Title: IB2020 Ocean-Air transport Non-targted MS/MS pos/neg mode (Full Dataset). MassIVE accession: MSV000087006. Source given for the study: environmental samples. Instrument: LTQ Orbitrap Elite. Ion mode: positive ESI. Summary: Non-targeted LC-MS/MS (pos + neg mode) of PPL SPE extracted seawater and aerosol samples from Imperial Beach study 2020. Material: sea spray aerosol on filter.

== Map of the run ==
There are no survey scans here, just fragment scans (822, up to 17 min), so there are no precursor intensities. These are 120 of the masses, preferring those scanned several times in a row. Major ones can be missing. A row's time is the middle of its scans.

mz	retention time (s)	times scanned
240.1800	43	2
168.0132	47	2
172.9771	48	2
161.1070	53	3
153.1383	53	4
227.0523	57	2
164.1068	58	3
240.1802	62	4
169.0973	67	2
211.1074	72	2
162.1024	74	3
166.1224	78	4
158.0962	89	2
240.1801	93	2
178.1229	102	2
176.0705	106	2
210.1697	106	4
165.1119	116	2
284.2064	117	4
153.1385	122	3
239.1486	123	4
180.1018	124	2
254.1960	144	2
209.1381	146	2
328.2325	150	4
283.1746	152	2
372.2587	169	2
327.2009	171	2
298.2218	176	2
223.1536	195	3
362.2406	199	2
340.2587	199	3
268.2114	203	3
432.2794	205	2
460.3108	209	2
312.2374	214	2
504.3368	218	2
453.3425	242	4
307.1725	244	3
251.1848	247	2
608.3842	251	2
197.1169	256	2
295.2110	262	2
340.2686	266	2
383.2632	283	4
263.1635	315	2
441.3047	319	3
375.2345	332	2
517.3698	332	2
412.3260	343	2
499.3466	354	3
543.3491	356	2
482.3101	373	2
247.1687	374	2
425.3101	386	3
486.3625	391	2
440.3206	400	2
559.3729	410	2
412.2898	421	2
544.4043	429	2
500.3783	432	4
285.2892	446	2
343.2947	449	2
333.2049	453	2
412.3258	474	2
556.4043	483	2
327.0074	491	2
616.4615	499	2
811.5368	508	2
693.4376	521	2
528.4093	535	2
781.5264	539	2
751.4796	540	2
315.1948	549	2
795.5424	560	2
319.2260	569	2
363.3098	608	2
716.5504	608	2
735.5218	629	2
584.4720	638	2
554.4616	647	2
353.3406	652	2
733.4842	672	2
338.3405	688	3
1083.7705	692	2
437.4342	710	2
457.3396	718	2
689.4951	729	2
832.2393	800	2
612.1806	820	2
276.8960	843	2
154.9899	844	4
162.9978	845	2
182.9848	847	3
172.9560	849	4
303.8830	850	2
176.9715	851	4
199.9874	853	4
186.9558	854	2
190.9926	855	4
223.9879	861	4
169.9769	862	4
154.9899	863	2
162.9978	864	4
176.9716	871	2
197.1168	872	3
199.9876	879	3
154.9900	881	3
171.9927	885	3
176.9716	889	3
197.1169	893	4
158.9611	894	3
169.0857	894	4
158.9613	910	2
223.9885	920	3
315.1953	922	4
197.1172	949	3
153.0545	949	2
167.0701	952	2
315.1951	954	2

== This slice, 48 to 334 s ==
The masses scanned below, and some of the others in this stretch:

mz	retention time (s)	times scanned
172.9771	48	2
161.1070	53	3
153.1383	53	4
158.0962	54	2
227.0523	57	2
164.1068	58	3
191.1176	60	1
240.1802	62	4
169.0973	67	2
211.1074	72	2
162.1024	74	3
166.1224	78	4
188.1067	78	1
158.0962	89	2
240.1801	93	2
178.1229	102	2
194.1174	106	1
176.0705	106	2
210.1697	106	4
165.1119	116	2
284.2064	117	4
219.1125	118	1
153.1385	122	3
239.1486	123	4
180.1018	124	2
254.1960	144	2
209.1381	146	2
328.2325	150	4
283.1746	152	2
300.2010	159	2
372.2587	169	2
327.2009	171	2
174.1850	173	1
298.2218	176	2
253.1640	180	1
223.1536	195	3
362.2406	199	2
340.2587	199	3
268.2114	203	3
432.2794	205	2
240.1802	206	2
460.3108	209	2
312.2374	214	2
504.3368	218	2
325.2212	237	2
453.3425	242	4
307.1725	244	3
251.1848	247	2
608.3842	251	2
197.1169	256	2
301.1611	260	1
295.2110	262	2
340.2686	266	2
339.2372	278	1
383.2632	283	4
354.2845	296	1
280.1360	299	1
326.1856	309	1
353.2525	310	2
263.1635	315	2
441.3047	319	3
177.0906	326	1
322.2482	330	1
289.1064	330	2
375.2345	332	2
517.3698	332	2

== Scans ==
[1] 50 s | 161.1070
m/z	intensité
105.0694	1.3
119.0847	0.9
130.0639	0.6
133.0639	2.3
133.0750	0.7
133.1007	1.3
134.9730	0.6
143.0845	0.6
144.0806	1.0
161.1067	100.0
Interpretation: Likely formula C10H12N2 ([M+H]+, ion C10H13N2+).

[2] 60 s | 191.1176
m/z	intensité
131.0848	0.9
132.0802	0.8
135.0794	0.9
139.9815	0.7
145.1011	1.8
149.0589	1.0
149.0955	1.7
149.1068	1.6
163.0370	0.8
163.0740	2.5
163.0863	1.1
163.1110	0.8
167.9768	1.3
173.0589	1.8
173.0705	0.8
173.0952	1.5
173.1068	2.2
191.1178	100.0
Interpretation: Ion formula probably C11H15N2O+.

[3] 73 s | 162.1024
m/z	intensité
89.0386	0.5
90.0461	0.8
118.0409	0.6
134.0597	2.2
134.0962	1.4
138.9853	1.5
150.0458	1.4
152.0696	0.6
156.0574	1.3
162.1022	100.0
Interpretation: By mass alone: 134.0962 C9H12N+, 89.0386 C7H5+.

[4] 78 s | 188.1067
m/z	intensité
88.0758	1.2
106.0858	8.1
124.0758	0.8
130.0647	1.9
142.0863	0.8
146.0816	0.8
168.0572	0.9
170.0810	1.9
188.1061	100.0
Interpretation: Ion formula probably C12H14NO+. A better scan would help confirm this.

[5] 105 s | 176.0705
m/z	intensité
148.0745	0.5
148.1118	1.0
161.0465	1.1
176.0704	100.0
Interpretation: Ion formula probably C10H10NO2+. (p = 0.78).
Fragment ions: 176.0704 C10H10NO2+ precursor; 161.0465 C9H7NO2+•; 148.0745 C9H10NO+ loss of CO

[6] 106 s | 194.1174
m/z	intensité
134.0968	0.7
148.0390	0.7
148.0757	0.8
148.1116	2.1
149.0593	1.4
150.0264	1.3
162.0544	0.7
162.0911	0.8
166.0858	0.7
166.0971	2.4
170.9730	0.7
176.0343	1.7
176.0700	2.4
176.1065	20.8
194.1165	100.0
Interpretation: Likely formula C11H15NO2 ([M+H]+, ion C11H16NO2+). (p = 0.79).
Fragment ions: 194.1165 C11H16NO2+ precursor; 176.1065 C11H14NO+ loss of H2O; 149.0593 C9H9O2+ loss of C2H7N; 148.1116 C10H14N+ loss of CH2O2

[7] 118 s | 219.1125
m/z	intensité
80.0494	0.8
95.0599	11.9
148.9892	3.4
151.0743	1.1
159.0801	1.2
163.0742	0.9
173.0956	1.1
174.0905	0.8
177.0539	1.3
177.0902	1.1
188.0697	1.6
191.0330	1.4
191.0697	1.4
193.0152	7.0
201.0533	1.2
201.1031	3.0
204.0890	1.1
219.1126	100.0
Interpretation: Likely formula C12H14N2O2 ([M+H]+, ion C12H15N2O2+).

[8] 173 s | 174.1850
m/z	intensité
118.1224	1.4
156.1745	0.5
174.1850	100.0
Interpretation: Likely formula C10H23NO ([M+H]+, ion C10H24NO+). (p = 0.97).
Fragment ions: 174.1850 C10H24NO+ precursor; 156.1745 C10H22N+ loss of H2O; 118.1224 C6H16NO+ loss of C4H8
Structure candidates for C10H23NO [M+H]+, most likely first: 2-(dibutylamino)ethanol, CCCCN(CCO)CCCC 21%; other 79%

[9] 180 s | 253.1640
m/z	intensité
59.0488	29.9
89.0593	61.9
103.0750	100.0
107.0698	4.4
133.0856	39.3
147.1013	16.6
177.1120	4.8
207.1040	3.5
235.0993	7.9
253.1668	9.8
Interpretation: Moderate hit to 2,5,8,11,14-Pentaoxahexadecan-16-ol, COCCOCCOCCOCCOCCO; C11H24O6 as [M+H]+. The formula is firmer than the structure. (Organic oxygen compounds > Organooxygen compounds).
Fragment ions: 253.1668 C11H25O6+ precursor; 177.1120 C8H17O4+ loss of C3H8O2; 147.1013 C7H15O3+; 133.0856 C6H13O3+; 103.0750 C5H11O2+; 89.0593 C4H9O2+; 59.0488 C3H7O+

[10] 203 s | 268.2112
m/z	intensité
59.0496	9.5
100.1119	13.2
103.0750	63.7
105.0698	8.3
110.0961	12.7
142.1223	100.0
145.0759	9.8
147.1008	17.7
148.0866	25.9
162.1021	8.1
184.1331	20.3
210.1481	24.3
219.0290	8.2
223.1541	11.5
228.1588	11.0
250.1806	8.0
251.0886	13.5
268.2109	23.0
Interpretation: Ion formula C12H30NO5+; adduct and structure open. This ion alone may not settle the call. (p = 0.90).
Fragment ions: 268.2109 C12H30NO5+ precursor; 223.1541 C10H23O5+ loss of C2H7N; 184.1331 C10H18NO2+; 147.1008 C7H15O3+; 105.0698 C8H9+; 103.0750 C5H11O2+; 59.0496 C3H7O+

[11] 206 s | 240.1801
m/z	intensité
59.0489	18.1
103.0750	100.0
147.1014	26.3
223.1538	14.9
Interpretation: Best structure, with high confidence: Tetraglyme, COCCOCCOCCOCCOC (C10H22O5, [M+NH4]+). (p = 0.98). Likely class: Organooxygen compounds.
Fragment ions: 223.1538 C10H23O5+ loss of NH3; 147.1014 C7H15O3+; 103.0750 C5H11O2+; 59.0489 C3H7O+
Structure candidates for C10H22O5 [M+NH4]+, most likely first: Tetraglyme, COCCOCCOCCOCCOC 98%; other 2%

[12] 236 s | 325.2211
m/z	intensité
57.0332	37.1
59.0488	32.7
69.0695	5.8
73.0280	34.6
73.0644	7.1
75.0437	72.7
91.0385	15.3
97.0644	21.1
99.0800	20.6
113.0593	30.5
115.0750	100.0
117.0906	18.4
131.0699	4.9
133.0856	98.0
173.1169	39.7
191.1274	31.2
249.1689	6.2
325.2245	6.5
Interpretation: Likely formula C15H32O7 ([M+H]+, ion C15H33O7+). (p = 0.98).
Fragment ions: 325.2245 C15H33O7+ precursor; 249.1689 C12H25O5+ loss of C3H8O2; 191.1274 C9H19O4+; 173.1169 C9H17O3+; 133.0856 C6H13O3+; 131.0699 C6H11O3+; 117.0906 C6H13O2+; 115.0750 C6H11O2+; 113.0593 C6H9O2+; 99.0800 C6H11O+; 97.0644 C6H9O+; 91.0385 C3H7O3+; 75.0437 C3H7O2+; 73.0644 C4H9O+; 73.0280 C3H5O2+; 69.0695 C5H9+; 59.0488 C3H7O+; 57.0332 C3H5O+
Structure candidates for C15H32O7 [M+H]+, most likely first: CC(O)COCC(COCC(C)OCC(C)O)OCC(C)O 12%; CC(O)COC(C)COCC(O)COC(C)COC(C)CO 5%; other 83%

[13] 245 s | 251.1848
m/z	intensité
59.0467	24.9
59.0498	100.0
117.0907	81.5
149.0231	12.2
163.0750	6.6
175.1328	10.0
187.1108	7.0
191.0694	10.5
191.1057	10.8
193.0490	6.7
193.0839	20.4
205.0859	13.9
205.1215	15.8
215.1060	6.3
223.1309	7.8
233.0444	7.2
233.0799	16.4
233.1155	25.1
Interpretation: Likely formula C12H26O5 ([M+H]+, ion C12H27O5+). (p = 0.93).
Fragment ions: 175.1328 C9H19O3+ loss of C3H8O2; 117.0907 C6H13O2+; 59.0498 C3H7O+
Structure candidates for C12H26O5 [M+H]+, most likely first: Tetrapropylene glycol, CC(O)COC(C)COC(C)COC(C)CO 20%; CC(O)COCC(C)OC(C)COCC(C)O 5%; CC(O)COC(C)COCC(C)OCC(C)O 4%; 1-[2-[2-(2-hydroxypropoxy)propoxy]propoxy]propan-2-ol, CC(O)COCC(C)OCC(C)OCC(C)O 4%; other 67%

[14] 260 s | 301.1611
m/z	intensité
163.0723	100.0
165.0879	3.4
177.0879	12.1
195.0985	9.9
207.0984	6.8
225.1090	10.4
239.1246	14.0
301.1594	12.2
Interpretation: Likely formula C11H20N6O4 ([M+H]+, ion C11H21N6O4+). (p = 0.94).
Fragment ions: 301.1594 C11H21N6O4+ precursor; 239.1246 C9H15N6O2+ loss of C2H6O2; 225.1090 C8H13N6O2+ loss of C3H8O2; 207.0984 C8H11N6O+; 195.0985 C7H11N6O+; 163.0723 C6H7N6+
Structure candidates, most likely first: COCNc1nc(N(CO)COC)nc(N(CO)COC)n1 as [M+H-H2O]+ 18%; COCNc1nc(NC(C)=O)nc(N(COC)COC)n1 as [M+H]+ 7%; COCN(CO)c1nc(NCO)nc(N(COC)COC)n1 as [M+H-H2O]+ 6%; COCNc1nc(N(C)COC)nc(N(C=O)COC)n1 as [M+H]+ 4%; other 65%

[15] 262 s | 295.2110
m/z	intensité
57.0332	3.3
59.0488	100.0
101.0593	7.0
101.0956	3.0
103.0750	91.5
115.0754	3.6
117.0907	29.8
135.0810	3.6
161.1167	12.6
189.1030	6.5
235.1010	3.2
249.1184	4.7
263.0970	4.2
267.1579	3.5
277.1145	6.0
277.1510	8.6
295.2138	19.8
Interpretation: Likely formula C14H30O6 ([M+H]+, ion C14H31O6+). (p = 0.99). Likely class: Organooxygen compounds.
Fragment ions: 295.2138 C14H31O6+ precursor; 161.1167 C8H17O3+; 117.0907 C6H13O2+; 103.0750 C5H11O2+; 101.0593 C5H9O2+; 59.0488 C3H7O+
Structure candidates for C14H30O6 [M+H]+, most likely first: CC(O)COC(C)COC(C)COC(C)COCCO (in silico) 11%; other 89%

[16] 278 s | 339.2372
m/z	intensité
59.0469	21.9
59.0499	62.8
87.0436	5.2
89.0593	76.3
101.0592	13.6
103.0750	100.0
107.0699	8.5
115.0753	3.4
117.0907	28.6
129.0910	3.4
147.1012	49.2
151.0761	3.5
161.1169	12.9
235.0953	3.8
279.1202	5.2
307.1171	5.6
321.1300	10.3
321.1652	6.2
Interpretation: Likely formula C16H34O7 ([M+H]+, ion C16H35O7+). (p = 0.94). Likely class: Organooxygen compounds.
Fragment ions: 161.1169 C8H17O3+; 147.1012 C7H15O3+; 117.0907 C6H13O2+; 107.0699 C4H11O3+; 103.0750 C5H11O2+; 101.0592 C5H9O2+; 89.0593 C4H9O2+; 87.0436 C4H7O2+; 59.0499 C3H7O+

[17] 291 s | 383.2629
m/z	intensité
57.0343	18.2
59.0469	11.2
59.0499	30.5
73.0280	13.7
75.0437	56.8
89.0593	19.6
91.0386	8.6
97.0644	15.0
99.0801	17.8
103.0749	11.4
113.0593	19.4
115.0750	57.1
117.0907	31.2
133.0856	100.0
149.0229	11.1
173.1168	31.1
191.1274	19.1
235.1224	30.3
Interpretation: Likely formula C18H38O8 ([M+H]+, ion C18H39O8+). (p = 0.92). Likely class: Organooxygen compounds.
Fragment ions: 191.1274 C9H19O4+; 173.1168 C9H17O3+; 133.0856 C6H13O3+; 117.0907 C6H13O2+; 115.0750 C6H11O2+; 113.0593 C6H9O2+; 103.0749 C5H11O2+; 99.0801 C6H11O+; 97.0644 C6H9O+; 91.0386 C3H7O3+; 89.0593 C4H9O2+; 75.0437 C3H7O2+; 73.0280 C3H5O2+; 59.0499 C3H7O+

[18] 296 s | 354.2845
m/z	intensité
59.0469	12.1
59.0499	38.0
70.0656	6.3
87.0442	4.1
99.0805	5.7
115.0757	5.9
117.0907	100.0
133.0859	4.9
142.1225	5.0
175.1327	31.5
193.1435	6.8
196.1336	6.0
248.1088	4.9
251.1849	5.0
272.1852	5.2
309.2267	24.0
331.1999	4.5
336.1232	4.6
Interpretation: Likely formula C17H36O6 ([M+NH4]+, ion C17H40NO6+). (p = 0.92). Likely class: Organooxygen compounds.
Fragment ions: 309.2267 C15H33O6+ loss of C2H7N; 251.1849 C12H27O5+; 193.1435 C9H21O4+; 175.1327 C9H19O3+; 133.0859 C6H13O3+; 117.0907 C6H13O2+; 115.0757 C6H11O2+; 99.0805 C6H11O+; 87.0442 C4H7O2+; 59.0499 C3H7O+
Structure candidates for C17H36O6 [M+NH4]+, most likely first: CCOCC(C)OCC(C)OCC(C)OCC(C)OCC(C)O 19%; CCOC(C)COC(C)COC(C)COC(C)COC(C)CO 14%; other 67%

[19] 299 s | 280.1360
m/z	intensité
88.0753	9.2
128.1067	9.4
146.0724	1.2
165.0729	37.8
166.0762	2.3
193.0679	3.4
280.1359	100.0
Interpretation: Best structure, with high confidence: 2-Methyl-4'-(methylthio)-2-morpholinopropiophenone, CSc1ccc(C(=O)C(C)(C)N2CCOCC2)cc1 (C15H21NO2S, [M+H]+). (p = 1.00). Likely class: Benzene and substituted derivatives.
Fragment ions: 280.1359 C15H22NO2S+ precursor; 193.0679 C11H13OS+ loss of C4H9NO; 165.0729 C10H13S+; 128.1067 C7H14NO+; 88.0753 C4H10NO+
Structure candidates for C15H21NO2S [M+H]+, most likely first: 2-Methyl-4'-(methylthio)-2-morpholinopropiophenone, CSc1ccc(C(=O)C(C)(C)N2CCOCC2)cc1 100%; other 0%

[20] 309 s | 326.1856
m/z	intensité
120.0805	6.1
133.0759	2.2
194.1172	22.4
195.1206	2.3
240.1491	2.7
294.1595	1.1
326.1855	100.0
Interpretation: Likely formula C19H23N3O2 ([M+H]+, ion C19H24N3O2+). (p = 0.89).
Fragment ions: 326.1855 C19H24N3O2+ precursor; 294.1595 C18H20N3O+ loss of CH4O; 240.1491 C15H18N3+ loss of C4H6O2; 194.1172 C11H16NO2+; 133.0759 C8H9N2+; 120.0805 C8H10N+

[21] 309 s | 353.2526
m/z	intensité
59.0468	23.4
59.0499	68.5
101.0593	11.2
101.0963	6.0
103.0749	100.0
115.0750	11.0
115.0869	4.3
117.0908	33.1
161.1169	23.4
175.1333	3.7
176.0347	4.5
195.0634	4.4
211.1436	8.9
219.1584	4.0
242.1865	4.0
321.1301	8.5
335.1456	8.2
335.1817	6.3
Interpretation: Likely formula C17H36O7 ([M+H]+, ion C17H37O7+). (p = 0.98). Likely class: Organooxygen compounds.
Fragment ions: 219.1584 C11H23O4+; 161.1169 C8H17O3+; 117.0908 C6H13O2+; 115.0750 C6H11O2+; 103.0749 C5H11O2+; 101.0963 C6H13O+; 101.0593 C5H9O2+; 59.0499 C3H7O+
Structure candidates for C17H36O7 [M+H]+, most likely first: CC(O)COC(C)COC(C)COC(C)COC(C)COC(C)O 9%; CC(O)COC(C)COC(C)COC(C)COC(C)COCCO (in silico) 3%; other 88%

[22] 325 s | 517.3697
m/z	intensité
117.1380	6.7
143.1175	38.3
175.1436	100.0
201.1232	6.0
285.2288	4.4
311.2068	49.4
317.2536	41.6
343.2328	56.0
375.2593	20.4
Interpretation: Likely formula C24H48N6O6 ([M+H]+, ion C24H49N6O6+). (p = 0.95).
Fragment ions: 375.2593 C17H35N4O5+; 343.2328 C16H31N4O4+; 317.2536 C15H33N4O3+; 311.2068 C15H27N4O3+; 201.1232 C9H17N2O3+; 175.1436 C8H19N2O2+; 143.1175 C7H15N2O+; 117.1380 C6H17N2+
Structure candidates for C24H48N6O6 [M+H]+, most likely first: COC(=O)NCCCCCCNC(=O)NCCCCCCNC(=O)NCCCCCCNC(=O)OC (in silico) 21%; other 79%

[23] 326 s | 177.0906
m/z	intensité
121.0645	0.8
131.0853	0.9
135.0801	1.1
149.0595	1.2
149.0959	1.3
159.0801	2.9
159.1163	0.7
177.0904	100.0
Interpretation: Ion formula C11H13O2+; adduct and structure open. (p = 1.00).
Fragment ions: 177.0904 C11H13O2+ precursor; 159.0801 C11H11O+ loss of H2O; 149.0959 C10H13O+ loss of CO; 149.0595 C9H9O2+ loss of C2H4; 135.0801 C9H11O+ loss of C2H2O; 131.0853 C10H11+ loss of CH2O2; 121.0645 C8H9O+ loss of C3H4O

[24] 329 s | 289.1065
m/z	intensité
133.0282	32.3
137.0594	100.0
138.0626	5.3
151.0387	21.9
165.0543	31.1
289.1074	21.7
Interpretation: Likely formula C16H16O5 ([M+H]+, ion C16H17O5+). (p = 0.99). Likely class: Stilbenes.
Fragment ions: 289.1074 C16H17O5+ precursor; 165.0543 C9H9O3+; 151.0387 C8H7O3+; 137.0594 C8H9O2+; 133.0282 C8H5O2+
Structure candidates for C16H16O5 [M+H]+, most likely first: 1,2-bis(4-hydroxy-3-methoxyphenyl)ethanone, COc1cc(CC(=O)c2ccc(O)c(OC)c2)ccc1O 23%; COc1ccc(C(=O)Cc2ccc(O)c(OC)c2)c(O)c1 3%; other 74%

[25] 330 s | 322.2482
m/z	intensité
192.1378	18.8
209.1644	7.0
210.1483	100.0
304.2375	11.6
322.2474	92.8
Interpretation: Likely formula C18H31N3O2 ([M+H]+, ion C18H32N3O2+). (p = 0.76).
Fragment ions: 322.2474 C18H32N3O2+ precursor; 304.2375 C18H30N3O+ loss of H2O; 210.1483 C12H20NO2+; 209.1644 C12H21N2O+; 192.1378 C12H18NO+

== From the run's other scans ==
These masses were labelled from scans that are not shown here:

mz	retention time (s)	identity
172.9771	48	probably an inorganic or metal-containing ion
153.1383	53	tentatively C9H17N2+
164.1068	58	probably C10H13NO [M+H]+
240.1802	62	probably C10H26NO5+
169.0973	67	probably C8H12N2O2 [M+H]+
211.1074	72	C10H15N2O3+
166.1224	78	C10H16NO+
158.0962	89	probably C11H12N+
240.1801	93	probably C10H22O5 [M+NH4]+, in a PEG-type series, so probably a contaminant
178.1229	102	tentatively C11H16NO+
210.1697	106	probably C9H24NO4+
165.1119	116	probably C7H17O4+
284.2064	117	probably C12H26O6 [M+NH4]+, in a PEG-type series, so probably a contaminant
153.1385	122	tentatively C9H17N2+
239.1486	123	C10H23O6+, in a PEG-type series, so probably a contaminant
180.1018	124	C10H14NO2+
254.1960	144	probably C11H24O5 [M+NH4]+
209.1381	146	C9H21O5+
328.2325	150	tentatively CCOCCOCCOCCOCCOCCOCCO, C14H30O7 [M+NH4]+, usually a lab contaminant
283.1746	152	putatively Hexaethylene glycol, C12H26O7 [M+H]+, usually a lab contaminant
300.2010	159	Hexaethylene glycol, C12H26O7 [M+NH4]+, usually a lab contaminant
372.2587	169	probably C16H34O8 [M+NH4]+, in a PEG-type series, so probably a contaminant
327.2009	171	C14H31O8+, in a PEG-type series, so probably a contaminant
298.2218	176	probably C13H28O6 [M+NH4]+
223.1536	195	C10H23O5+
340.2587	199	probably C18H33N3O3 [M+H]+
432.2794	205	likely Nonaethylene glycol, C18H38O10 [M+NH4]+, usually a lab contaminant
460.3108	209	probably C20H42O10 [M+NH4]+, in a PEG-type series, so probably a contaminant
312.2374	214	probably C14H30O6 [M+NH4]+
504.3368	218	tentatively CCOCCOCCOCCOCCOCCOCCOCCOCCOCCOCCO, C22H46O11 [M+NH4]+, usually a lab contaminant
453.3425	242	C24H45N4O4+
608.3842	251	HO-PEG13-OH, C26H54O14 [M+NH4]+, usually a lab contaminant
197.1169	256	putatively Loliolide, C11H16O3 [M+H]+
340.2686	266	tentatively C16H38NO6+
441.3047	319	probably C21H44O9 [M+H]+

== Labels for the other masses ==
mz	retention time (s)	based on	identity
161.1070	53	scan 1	probably C10H12N2 [M+H]+
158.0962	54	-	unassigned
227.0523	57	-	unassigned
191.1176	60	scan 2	tentatively C11H15N2O+
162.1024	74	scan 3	unassigned
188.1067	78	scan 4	tentatively C12H14NO+
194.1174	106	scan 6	probably C11H15NO2 [M+H]+
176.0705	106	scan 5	tentatively C10H10NO2+
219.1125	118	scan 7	probably C12H14N2O2 [M+H]+
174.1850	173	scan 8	probably C10H23NO [M+H]+
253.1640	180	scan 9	tentatively 2,5,8,11,14-Pentaoxahexadecan-16-ol or an isomer, C11H24O6 [M+H]+, usually a lab contaminant
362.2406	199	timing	probably [M+Na]+ of the molecule that gives 340.2587 (C18H33N3O3)
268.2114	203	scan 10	probably C12H30NO5+
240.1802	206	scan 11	Tetraglyme, C10H22O5 [M+NH4]+, usually a lab contaminant
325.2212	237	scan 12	probably C15H32O7 [M+H]+
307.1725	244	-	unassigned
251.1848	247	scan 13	probably C12H26O5 [M+H]+, in a PEG-type series, so probably a contaminant
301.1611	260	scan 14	probably C11H20N6O4 [M+H]+
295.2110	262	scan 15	probably C14H30O6 [M+H]+, in a PEG-type series, so probably a contaminant
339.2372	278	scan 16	probably C16H34O7 [M+H]+, in a PEG-type series, so probably a contaminant
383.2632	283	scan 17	probably C18H38O8 [M+H]+, in a PEG-type series, so probably a contaminant
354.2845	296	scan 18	probably C17H36O6 [M+NH4]+
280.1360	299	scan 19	2-Methyl-4'-(methylthio)-2-morpholinopropiophenone, C15H21NO2S [M+H]+, usually a lab contaminant
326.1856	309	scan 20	probably C19H23N3O2 [M+H]+
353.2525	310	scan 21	probably C17H36O7 [M+H]+
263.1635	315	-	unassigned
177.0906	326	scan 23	C11H13O2+
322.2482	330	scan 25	probably C18H31N3O2 [M+H]+
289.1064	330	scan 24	probably C16H16O5 [M+H]+
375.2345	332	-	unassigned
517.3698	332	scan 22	probably C24H48N6O6 [M+H]+

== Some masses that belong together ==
- At 199 s, 2 masses probably come from one molecule, C18H33N3O3: 340.2587 [M+H]+ and 362.2406 [M+Na]+.